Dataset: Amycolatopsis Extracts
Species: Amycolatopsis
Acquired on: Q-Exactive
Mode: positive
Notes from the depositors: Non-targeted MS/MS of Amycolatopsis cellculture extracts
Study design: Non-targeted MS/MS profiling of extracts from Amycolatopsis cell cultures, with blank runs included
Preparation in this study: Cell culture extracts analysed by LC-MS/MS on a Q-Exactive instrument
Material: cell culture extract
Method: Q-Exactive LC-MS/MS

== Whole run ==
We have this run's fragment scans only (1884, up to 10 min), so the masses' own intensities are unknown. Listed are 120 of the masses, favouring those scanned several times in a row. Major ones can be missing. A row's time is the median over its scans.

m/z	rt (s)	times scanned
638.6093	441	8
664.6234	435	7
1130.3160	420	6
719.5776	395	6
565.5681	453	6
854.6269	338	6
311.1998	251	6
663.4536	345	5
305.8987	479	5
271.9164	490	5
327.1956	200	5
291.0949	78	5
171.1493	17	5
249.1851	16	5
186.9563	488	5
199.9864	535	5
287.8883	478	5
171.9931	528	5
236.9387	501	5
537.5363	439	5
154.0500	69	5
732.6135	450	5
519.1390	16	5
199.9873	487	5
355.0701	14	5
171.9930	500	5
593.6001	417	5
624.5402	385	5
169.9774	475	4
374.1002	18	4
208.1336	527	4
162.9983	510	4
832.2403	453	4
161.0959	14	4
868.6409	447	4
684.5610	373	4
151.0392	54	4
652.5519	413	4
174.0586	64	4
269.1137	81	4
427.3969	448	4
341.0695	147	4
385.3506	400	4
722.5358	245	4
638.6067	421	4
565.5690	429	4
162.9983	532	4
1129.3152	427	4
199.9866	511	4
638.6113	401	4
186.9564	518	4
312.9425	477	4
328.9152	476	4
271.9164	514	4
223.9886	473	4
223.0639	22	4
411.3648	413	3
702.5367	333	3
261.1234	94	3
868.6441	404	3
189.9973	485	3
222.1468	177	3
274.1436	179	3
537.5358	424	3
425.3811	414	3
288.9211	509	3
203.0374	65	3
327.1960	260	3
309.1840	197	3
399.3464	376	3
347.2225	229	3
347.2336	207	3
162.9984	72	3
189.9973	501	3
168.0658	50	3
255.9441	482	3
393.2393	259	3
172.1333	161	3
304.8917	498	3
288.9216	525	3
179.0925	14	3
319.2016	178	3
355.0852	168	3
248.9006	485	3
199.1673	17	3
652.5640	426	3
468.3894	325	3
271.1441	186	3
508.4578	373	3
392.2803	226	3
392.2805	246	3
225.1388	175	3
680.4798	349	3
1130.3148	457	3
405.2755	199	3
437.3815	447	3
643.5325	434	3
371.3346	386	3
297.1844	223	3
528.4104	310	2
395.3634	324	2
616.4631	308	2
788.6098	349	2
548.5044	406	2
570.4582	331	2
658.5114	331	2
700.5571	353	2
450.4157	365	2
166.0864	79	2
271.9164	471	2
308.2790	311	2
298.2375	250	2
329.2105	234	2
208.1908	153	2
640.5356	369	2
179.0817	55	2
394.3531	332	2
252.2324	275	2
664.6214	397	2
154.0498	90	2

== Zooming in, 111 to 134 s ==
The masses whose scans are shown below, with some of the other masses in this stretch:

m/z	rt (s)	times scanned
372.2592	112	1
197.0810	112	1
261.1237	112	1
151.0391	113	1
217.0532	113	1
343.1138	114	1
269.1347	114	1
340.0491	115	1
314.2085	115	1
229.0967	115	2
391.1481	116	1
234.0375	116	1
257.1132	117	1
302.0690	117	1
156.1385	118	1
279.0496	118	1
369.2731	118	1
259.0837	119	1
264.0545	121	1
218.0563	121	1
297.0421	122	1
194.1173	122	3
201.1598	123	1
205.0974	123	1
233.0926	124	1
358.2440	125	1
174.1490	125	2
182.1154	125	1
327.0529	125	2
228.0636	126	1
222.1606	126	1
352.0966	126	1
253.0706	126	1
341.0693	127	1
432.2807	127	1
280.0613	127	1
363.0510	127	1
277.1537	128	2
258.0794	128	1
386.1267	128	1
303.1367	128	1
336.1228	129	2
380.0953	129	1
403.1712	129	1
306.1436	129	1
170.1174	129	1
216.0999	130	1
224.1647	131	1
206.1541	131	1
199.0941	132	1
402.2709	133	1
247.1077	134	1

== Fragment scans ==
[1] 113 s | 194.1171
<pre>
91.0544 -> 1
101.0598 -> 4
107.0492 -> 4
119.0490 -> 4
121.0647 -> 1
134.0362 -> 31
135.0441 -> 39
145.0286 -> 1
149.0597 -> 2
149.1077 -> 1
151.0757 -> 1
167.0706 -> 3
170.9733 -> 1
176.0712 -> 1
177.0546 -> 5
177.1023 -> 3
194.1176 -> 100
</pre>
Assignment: Ion formula C11H16NO2+; adduct and structure open.
Assigned peaks:
  194.1176: C11H16NO2+ precursor
  149.0597: C9H9O2+ (C2H7N lost)
  135.0441: C8H7O2+ (C3H9N lost)
  134.0362: C8H6O2+•
  119.0490: C8H7O+ (C3H9NO lost)
  107.0492: C7H7O+ (C4H9NO lost)
  101.0598: C5H9O2+ (C6H7N lost)

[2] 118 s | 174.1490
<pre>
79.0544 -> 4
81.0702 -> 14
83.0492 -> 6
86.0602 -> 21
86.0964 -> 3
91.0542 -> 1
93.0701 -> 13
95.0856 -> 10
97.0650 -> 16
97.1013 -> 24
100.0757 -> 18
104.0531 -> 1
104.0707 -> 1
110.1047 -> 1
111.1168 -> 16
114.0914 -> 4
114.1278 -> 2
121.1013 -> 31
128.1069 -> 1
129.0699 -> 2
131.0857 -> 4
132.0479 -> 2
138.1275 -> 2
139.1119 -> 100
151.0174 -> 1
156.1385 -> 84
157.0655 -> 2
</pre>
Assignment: Likely formula C9H19NO2 ([M+H]+, ion C9H20NO2+).
Assigned peaks:
  156.1385: C9H18NO+ (H2O lost)
  139.1119: C9H15O+ (H2O + NH3 lost)
  121.1013: C9H13+ (2 H2O + NH3 lost)
  111.1168: C8H15+ (CH5NO2 lost)
  100.0757: C5H10NO+ (C4H10O lost)
  97.1013: C7H13+ (C2H7NO2 lost)
  97.0650: C6H9O+
  95.0856: C7H11+
  93.0701: C7H9+
  86.0602: C4H8NO+ (C5H12O lost)
  83.0492: C5H7O+
  81.0702: C6H9+

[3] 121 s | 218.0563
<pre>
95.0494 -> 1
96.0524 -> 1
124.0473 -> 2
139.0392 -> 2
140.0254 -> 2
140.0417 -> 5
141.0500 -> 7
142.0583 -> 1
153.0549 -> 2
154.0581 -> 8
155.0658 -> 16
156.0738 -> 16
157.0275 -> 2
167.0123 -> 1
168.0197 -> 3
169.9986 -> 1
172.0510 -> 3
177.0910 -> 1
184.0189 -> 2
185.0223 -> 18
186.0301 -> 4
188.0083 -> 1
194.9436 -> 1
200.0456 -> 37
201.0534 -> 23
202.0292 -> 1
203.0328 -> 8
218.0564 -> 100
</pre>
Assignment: Likely formula C10H7N3O3 ([M+H]+, ion C10H8N3O3+).
Assigned peaks:
  218.0564: C10H8N3O3+ precursor
  203.0328: C9H5N3O3+•
  201.0534: C10H7N3O2+•
  200.0456: C10H6N3O2+ (H2O lost)
  172.0510: C9H6N3O+ (CH2O2 lost)

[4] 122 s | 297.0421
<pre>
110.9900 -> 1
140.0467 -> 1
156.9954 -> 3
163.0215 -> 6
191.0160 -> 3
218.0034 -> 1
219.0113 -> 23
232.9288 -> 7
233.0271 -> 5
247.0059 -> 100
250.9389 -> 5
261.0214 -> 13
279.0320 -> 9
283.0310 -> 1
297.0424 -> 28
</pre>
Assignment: Neutral losses: 2 H2O to 261.0214. Tentative formulas, best first: C13H13O6S+, score 0.72. If right, neutral C13H12O6S, [M+H]+. Assuming C13H13O6S+: fragments: 279.0320 C13H11O5S+, 261.0214 C13H9O4S+, 247.0059 C12H7O4S+, 233.0271 C12H9O3S+, 219.0113 C11H7O3S+, 163.0215 C9H7OS+. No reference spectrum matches.

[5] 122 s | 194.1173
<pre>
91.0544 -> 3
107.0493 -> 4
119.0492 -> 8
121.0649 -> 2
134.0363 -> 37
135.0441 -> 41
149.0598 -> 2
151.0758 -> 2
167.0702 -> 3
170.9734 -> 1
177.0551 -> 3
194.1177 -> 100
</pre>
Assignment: Ion formula C11H16NO2+; adduct and structure open.
Assigned peaks:
  194.1177: C11H16NO2+ precursor
  149.0598: C9H9O2+ (C2H7N lost)
  135.0441: C8H7O2+ (C3H9N lost)
  134.0363: C8H6O2+•
  121.0649: C8H9O+ (C3H7NO lost)
  119.0492: C8H7O+ (C3H9NO lost)
  107.0493: C7H7O+ (C4H9NO lost)
  91.0544: C7H7+

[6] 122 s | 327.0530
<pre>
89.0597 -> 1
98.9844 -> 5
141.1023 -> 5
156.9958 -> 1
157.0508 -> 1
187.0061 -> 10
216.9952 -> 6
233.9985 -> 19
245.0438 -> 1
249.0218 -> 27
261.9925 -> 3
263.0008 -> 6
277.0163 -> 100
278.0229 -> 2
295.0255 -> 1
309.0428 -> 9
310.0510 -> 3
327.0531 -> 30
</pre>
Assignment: Tentative formulas, best first: C14H15O7S+, score 0.54. If right, neutral C14H14O7S, [M+H]+. Assuming C14H15O7S+: assigned ions: 309.0428 C14H13O6S+, 277.0163 C13H9O5S+, 263.0008 C12H7O5S+, 249.0218 C12H9O4S+, 187.0061 C7H7O4S+. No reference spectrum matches.

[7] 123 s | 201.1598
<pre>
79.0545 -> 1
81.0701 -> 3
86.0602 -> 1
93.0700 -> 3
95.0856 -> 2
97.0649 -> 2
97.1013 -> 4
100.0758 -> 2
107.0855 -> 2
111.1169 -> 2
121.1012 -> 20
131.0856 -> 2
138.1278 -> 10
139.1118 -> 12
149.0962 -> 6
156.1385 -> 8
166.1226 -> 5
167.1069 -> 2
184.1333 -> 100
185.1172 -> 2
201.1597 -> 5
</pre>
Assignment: Tentatively decanediamide, NC(=O)CCCCCCCCC(N)=O (C10H20N2O2, [M+H]+).
Assigned peaks:
  201.1597: C10H21N2O2+ precursor
  184.1333: C10H18NO2+ (NH3 lost)
  166.1226: C10H16NO+ (H2O + NH3 lost)
  156.1385: C9H18NO+ (CH3NO lost)
  139.1118: C9H15O+ (CH6N2O lost)
  138.1278: C9H16N+ (CH5NO2 lost)
  121.1012: C9H13+
Ranked candidates for C10H20N2O2 [M+H]+:
  0.63 decanediamide, NC(=O)CCCCCCCCC(N)=O
  0.03 2-methylnonanediamide, CC(CCCCCCC(N)=O)C(N)=O
  0.34 other

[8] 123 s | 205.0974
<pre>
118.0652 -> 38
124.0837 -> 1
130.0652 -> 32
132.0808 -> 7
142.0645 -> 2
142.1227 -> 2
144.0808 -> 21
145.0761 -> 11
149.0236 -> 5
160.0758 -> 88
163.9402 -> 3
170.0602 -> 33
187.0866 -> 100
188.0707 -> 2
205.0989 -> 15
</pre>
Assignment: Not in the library, but it fragments like Indolelactic acid (O=C(O)C(O)Cc1c[nH]c2ccccc12) offset by -0.9840 = +HN -O. 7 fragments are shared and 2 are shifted. Formula C11H12N2O2, [M+H]+. Reads as O replaced by NH (such as acid to amide). The link is tentative.
Assigned peaks:
  205.0989: C11H13N2O2+ precursor
  188.0707: C11H10NO2+ (NH3 lost)
  187.0866: C11H11N2O+ (H2O lost)
  170.0602: C11H8NO+ (H2O + NH3 lost)
  160.0758: C10H10NO+ (CH3NO lost)
  145.0761: C9H9N2+ (C2H4O2 lost)
  144.0808: C10H10N+ (CH3NO2 lost)
  142.0645: C10H8N+ (CH5NO2 lost)
  132.0808: C9H10N+ (C2H3NO2 lost)
  130.0652: C9H8N+ (C2H5NO2 lost)
  118.0652: C8H8N+ (C3H5NO2 lost)

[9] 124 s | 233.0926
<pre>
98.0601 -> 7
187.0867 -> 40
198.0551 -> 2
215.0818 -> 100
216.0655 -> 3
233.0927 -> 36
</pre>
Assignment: Likely formula C12H12N2O3 ([M+H]+, ion C12H13N2O3+).
Assigned peaks:
  233.0927: C12H13N2O3+ precursor
  215.0818: C12H11N2O2+ (H2O lost)
  187.0867: C11H11N2O+ (CH2O2 lost)
  98.0601: C5H8NO+
Ranked candidates for C12H12N2O3 [M+H]+:
  0.44 4-(4-oxo-3,4-dihydroquinazolin-2-yl)butanoic acid, O=C(O)CCCc1nc2ccccc2c(=O)[nH]1
  0.10 Cn1c(=O)c(CCC(=O)O)nc2ccccc21
  0.03 Cc1ccc2c(=O)cc(CCC(=O)O)[nH]c2n1 (in silico)
  0.43 other

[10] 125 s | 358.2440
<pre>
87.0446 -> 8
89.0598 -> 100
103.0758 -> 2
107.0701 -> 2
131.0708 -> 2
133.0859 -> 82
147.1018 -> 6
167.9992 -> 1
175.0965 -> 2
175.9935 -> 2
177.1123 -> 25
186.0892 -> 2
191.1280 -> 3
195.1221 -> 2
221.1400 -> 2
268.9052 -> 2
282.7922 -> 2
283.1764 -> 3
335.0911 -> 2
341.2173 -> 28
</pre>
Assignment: Likely formula C15H32O8 ([M+NH4]+, ion C15H36NO8+).
Assigned peaks:
  341.2173: C15H33O8+ (NH3 lost)
  177.1123: C8H17O4+
  147.1018: C7H15O3+
  133.0859: C6H13O3+
  89.0598: C4H9O2+
  87.0446: C4H7O2+

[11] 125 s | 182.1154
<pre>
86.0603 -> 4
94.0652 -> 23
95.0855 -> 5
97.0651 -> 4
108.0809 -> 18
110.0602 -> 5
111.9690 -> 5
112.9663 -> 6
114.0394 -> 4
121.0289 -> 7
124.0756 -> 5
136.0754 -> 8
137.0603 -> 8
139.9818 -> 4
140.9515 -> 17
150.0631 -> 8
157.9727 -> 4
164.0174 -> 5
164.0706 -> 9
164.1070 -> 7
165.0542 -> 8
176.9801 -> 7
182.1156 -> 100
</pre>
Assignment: Small ions: 108.0809 C7H10N+, 86.0603 C4H8NO+. No formula scored well. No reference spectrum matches.

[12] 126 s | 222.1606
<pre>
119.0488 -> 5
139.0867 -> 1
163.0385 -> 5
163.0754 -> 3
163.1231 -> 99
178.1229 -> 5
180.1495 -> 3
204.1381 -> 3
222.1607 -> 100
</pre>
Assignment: Likely formula C12H19N3O ([M+H]+, ion C12H20N3O+).
Assigned peaks:
  222.1607: C12H20N3O+ precursor
  178.1229: C11H16NO+ (CH4N2 lost)
  163.1231: C10H15N2+ (C2H5NO lost)
  119.0488: C8H7O+

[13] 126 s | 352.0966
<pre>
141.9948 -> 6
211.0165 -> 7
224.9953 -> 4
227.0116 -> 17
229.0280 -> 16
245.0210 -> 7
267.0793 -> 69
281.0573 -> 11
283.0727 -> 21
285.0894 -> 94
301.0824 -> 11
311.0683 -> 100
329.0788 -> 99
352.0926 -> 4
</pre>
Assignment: Likely iron adduct ion: FeC14H22N3O4+. A better scan would help confirm this.

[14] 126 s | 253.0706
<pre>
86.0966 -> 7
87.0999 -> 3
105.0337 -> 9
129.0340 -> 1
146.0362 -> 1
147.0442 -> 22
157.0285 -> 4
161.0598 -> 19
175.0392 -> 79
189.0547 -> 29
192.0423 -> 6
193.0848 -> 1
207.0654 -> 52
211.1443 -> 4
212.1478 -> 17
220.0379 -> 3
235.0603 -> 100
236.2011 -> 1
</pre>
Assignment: Likely formula C12H12O6 ([M+H]+, ion C12H13O6+).
Assigned peaks:
  235.0603: C12H11O5+ (H2O lost)
  207.0654: C11H11O4+ (CH2O2 lost)
  189.0547: C11H9O3+ (CH2O2 + H2O lost)
  175.0392: C10H7O3+ (C2H6O3 lost)
  161.0598: C10H9O2+ (C2H4O4 lost)
  147.0442: C9H7O2+
  105.0337: C7H5O+

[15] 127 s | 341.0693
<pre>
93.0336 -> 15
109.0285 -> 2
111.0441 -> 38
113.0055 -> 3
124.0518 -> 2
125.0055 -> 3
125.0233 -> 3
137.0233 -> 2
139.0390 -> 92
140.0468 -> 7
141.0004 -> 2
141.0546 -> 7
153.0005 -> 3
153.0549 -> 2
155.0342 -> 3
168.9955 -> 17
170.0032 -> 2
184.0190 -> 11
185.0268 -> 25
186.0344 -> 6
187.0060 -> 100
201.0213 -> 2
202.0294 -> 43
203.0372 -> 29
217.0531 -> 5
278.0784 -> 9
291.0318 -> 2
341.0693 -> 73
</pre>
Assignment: Tentative formulas, best first: C15H17O7S+, score 0.64. Assuming C15H17O7S+: assigned ions: 217.0531 C9H13O4S+, 203.0372 C8H11O4S+, 187.0060 C7H7O4S+, 185.0268 C8H9O3S+, 168.9955 C7H5O3S+, 141.0546 C7H9O3+, 139.0390 C7H7O3+, 111.0441 C6H7O2+, 93.0336 C6H5O+. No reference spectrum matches.

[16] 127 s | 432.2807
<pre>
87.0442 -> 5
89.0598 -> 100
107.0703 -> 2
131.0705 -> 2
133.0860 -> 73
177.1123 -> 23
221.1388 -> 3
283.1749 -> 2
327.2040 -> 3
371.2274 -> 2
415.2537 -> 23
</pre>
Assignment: [M+NH4]+ of C18H38O10, probably Nonaethylene glycol, OCCOCCOCCOCCOCCOCCOCCOCCOCCO.
Assigned peaks:
  415.2537: C18H39O10+ (NH3 lost)
  177.1123: C8H17O4+ (*CCOCCOCCOCCO)
  133.0860: C6H13O3+ (*CCOCCOCCO)
  89.0598: C4H9O2+ (*CCOCCO)
  87.0442: C4H7O2+
Ranked candidates for C18H38O10 [M+NH4]+:
  0.88 Nonaethylene glycol, OCCOCCOCCOCCOCCOCCOCCOCCOCCO
  0.12 other

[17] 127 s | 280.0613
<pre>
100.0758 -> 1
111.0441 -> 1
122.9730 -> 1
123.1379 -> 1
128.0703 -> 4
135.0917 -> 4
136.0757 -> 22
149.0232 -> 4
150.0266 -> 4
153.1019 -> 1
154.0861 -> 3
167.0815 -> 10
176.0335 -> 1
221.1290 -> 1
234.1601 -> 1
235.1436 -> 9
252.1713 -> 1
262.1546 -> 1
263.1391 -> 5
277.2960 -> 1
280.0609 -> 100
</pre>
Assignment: Best ion formula, uncertain: C11H15NNaO4S+. Another ion of the same compound would help confirm this.

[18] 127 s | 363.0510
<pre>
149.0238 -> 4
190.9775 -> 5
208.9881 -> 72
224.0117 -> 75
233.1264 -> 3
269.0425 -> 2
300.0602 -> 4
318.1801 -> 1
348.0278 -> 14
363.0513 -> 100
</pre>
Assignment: Tentative formulas, best first: C16H10F3N4OS+, score 0.58; C15H16NaO7S+, score 0.32. If right, neutral C16H9F3N4OS, [M+H]+. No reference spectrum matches.

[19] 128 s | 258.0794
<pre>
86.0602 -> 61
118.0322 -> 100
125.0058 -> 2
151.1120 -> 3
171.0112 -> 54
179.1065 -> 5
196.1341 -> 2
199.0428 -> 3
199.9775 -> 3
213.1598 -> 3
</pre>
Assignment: Likely formula C11H15NO4S ([M+H]+, ion C11H16NO4S+).
Assigned peaks:
  179.1065: C11H15O2+ (HNO2S lost)
  171.0112: C7H7O3S+ (C4H9NO lost)
  118.0322: C4H8NOS+
  86.0602: C4H8NO+
Ranked candidates for C11H15NO4S [M+H]+:
  0.26 4-(4-methoxyphenyl)sulfonylmorpholine, COc1ccc(S(=O)(=O)N2CCOCC2)cc1
  0.74 other

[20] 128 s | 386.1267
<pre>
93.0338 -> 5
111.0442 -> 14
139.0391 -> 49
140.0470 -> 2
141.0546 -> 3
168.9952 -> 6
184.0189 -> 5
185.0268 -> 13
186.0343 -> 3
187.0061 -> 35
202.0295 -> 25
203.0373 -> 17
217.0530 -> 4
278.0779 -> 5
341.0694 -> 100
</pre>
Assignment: Neutral losses: C2H7N to 341.0694. Tentative formulas, best first: C17H24NO7S+, score 0.52. Assuming C17H24NO7S+: fragment formulas: 341.0694 C15H17O7S+, 217.0530 C9H13O4S+, 203.0373 C8H11O4S+, 187.0061 C7H7O4S+, 185.0268 C8H9O3S+, 168.9952 C7H5O3S+, 139.0391 C7H7O3+, 111.0442 C6H7O2+, 93.0338 C6H5O+. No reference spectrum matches.

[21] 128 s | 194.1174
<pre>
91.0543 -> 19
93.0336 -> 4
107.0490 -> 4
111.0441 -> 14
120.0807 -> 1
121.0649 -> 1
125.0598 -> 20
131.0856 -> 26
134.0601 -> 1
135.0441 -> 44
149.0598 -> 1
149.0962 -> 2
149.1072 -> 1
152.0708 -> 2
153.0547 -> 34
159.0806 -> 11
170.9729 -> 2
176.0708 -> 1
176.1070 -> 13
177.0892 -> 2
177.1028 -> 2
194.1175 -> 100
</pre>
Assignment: Likely formula C11H15NO2 ([M+H]+, ion C11H16NO2+).
Assigned peaks:
  194.1175: C11H16NO2+ precursor
  176.1070: C11H14NO+ (H2O lost)
  159.0806: C11H11O+ (H2O + NH3 lost)
  152.0708: C8H10NO2+ (C3H6 lost)
  135.0441: C8H7O2+ (C3H9N lost)
  131.0856: C10H11+ (CH5NO2 lost)
  125.0598: C7H9O2+ (C4H7N lost)
  111.0441: C6H7O2+ (C5H9N lost)
  107.0490: C7H7O+ (C4H9NO lost)
  93.0336: C6H5O+
  91.0543: C7H7+

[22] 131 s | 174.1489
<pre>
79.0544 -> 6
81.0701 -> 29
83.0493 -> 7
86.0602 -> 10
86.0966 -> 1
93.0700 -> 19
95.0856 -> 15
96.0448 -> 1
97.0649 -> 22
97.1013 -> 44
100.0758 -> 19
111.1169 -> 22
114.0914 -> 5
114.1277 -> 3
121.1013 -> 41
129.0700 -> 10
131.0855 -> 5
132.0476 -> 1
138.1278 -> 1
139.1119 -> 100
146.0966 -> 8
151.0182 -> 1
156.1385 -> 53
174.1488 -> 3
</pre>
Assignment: Ion formula C9H20NO2+; adduct and structure open. Likely class: Fatty Acyls.
Assigned peaks:
  174.1488: C9H20NO2+ precursor
  156.1385: C9H18NO+ (H2O lost)
  139.1119: C9H15O+ (H2O + NH3 lost)
  121.1013: C9H13+ (2 H2O + NH3 lost)
  114.0914: C6H12NO+ (C3H8O lost)
  111.1169: C8H15+ (CH5NO2 lost)
  100.0758: C5H10NO+ (C4H10O lost)
  97.1013: C7H13+ (C2H7NO2 lost)
  97.0649: C6H9O+
  95.0856: C7H11+
  93.0700: C7H9+
  86.0602: C4H8NO+ (C5H12O lost)
  83.0493: C5H7O+
  81.0701: C6H9+
  79.0544: C6H7+

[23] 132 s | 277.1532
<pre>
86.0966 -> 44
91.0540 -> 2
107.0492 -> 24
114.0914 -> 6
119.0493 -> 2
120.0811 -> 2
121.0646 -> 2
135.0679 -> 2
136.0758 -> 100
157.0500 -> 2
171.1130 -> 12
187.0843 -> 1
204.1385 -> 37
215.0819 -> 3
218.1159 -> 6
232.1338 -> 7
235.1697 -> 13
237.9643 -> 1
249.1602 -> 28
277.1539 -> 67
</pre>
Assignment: Tentative: Cyclo(Tyr-Leu) (C15H20N2O3, [M+H]+), CC(C)CC1NC(=O)C(Cc2ccc(O)cc2)NC1=O, or a close isomer.
Assigned peaks:
  277.1539: C15H21N2O3+ precursor
  249.1602: C14H21N2O2+ (CO lost)
  232.1338: C14H18NO2+ (CH3NO lost)
  204.1385: C13H18NO+ (C2H3NO2 lost)
  171.1130: C8H15N2O2+
  136.0758: C8H10NO+
  121.0646: C8H9O+
  119.0493: C8H7O+
  114.0914: C6H12NO+
  107.0492: C7H7O+
  91.0540: C7H7+
  86.0966: C5H12N+

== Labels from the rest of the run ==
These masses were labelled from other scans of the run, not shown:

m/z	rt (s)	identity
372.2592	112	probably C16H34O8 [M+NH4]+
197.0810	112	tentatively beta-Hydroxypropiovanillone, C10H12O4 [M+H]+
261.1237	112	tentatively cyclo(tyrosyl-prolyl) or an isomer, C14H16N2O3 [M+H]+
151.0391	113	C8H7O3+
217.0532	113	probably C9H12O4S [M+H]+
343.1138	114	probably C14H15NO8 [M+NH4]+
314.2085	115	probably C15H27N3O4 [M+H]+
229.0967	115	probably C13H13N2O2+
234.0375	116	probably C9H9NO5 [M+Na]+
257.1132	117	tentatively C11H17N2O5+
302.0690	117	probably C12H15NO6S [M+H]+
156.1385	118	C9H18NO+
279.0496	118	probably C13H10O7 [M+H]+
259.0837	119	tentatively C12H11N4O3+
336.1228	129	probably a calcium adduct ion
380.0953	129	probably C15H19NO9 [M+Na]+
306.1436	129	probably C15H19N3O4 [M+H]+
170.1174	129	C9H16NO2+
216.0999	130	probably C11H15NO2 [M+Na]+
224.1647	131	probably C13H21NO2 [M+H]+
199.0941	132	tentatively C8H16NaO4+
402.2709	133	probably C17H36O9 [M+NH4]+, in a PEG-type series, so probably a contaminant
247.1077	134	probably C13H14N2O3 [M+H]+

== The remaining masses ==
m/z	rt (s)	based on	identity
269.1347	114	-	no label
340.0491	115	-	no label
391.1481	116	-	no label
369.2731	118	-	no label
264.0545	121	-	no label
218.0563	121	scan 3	probably C10H7N3O3 [M+H]+
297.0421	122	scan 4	no label
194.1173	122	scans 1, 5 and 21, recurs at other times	probably C11H15NO2 [M+H]+ (perhaps background, or a peak's tail)
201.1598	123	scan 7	tentatively decanediamide, C10H20N2O2 [M+H]+
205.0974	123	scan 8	probably C11H12N2O2 [M+H]+
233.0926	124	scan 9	probably C12H12N2O3 [M+H]+
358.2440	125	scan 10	probably C15H32O8 [M+NH4]+, in a PEG-type series, so probably a contaminant
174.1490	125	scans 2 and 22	probably C9H19NO2 [M+H]+
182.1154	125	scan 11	no label
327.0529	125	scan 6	no label
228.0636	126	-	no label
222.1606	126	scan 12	probably C12H19N3O [M+H]+
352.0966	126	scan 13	probably an iron adduct ion
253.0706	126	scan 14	probably C12H12O6 [M+H]+
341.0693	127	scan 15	no label
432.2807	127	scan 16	likely Nonaethylene glycol, C18H38O10 [M+NH4]+, usually a lab contaminant
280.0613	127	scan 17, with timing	probably [M+Na]+ of the molecule that gives 258.0794 (C11H15NO4S)
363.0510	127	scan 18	no label
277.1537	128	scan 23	tentatively Cyclo(Tyr-Leu) or an isomer, C15H20N2O3 [M+H]+
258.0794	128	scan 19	probably C11H15NO4S [M+H]+
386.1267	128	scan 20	no label
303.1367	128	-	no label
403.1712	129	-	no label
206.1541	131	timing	probably [M+H-H2O]+ of the molecule that gives 224.1647 (C13H21NO2)

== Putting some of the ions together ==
- At 128 s, 2 masses probably come from one molecule, C11H15NO4S: 258.0794 [M+H]+ and 280.0613 [M+Na]+.
- At 131 s, 2 masses probably come from one molecule, C13H21NO2: 224.1647 [M+H]+ and 206.1541 [M+H-H2O]+.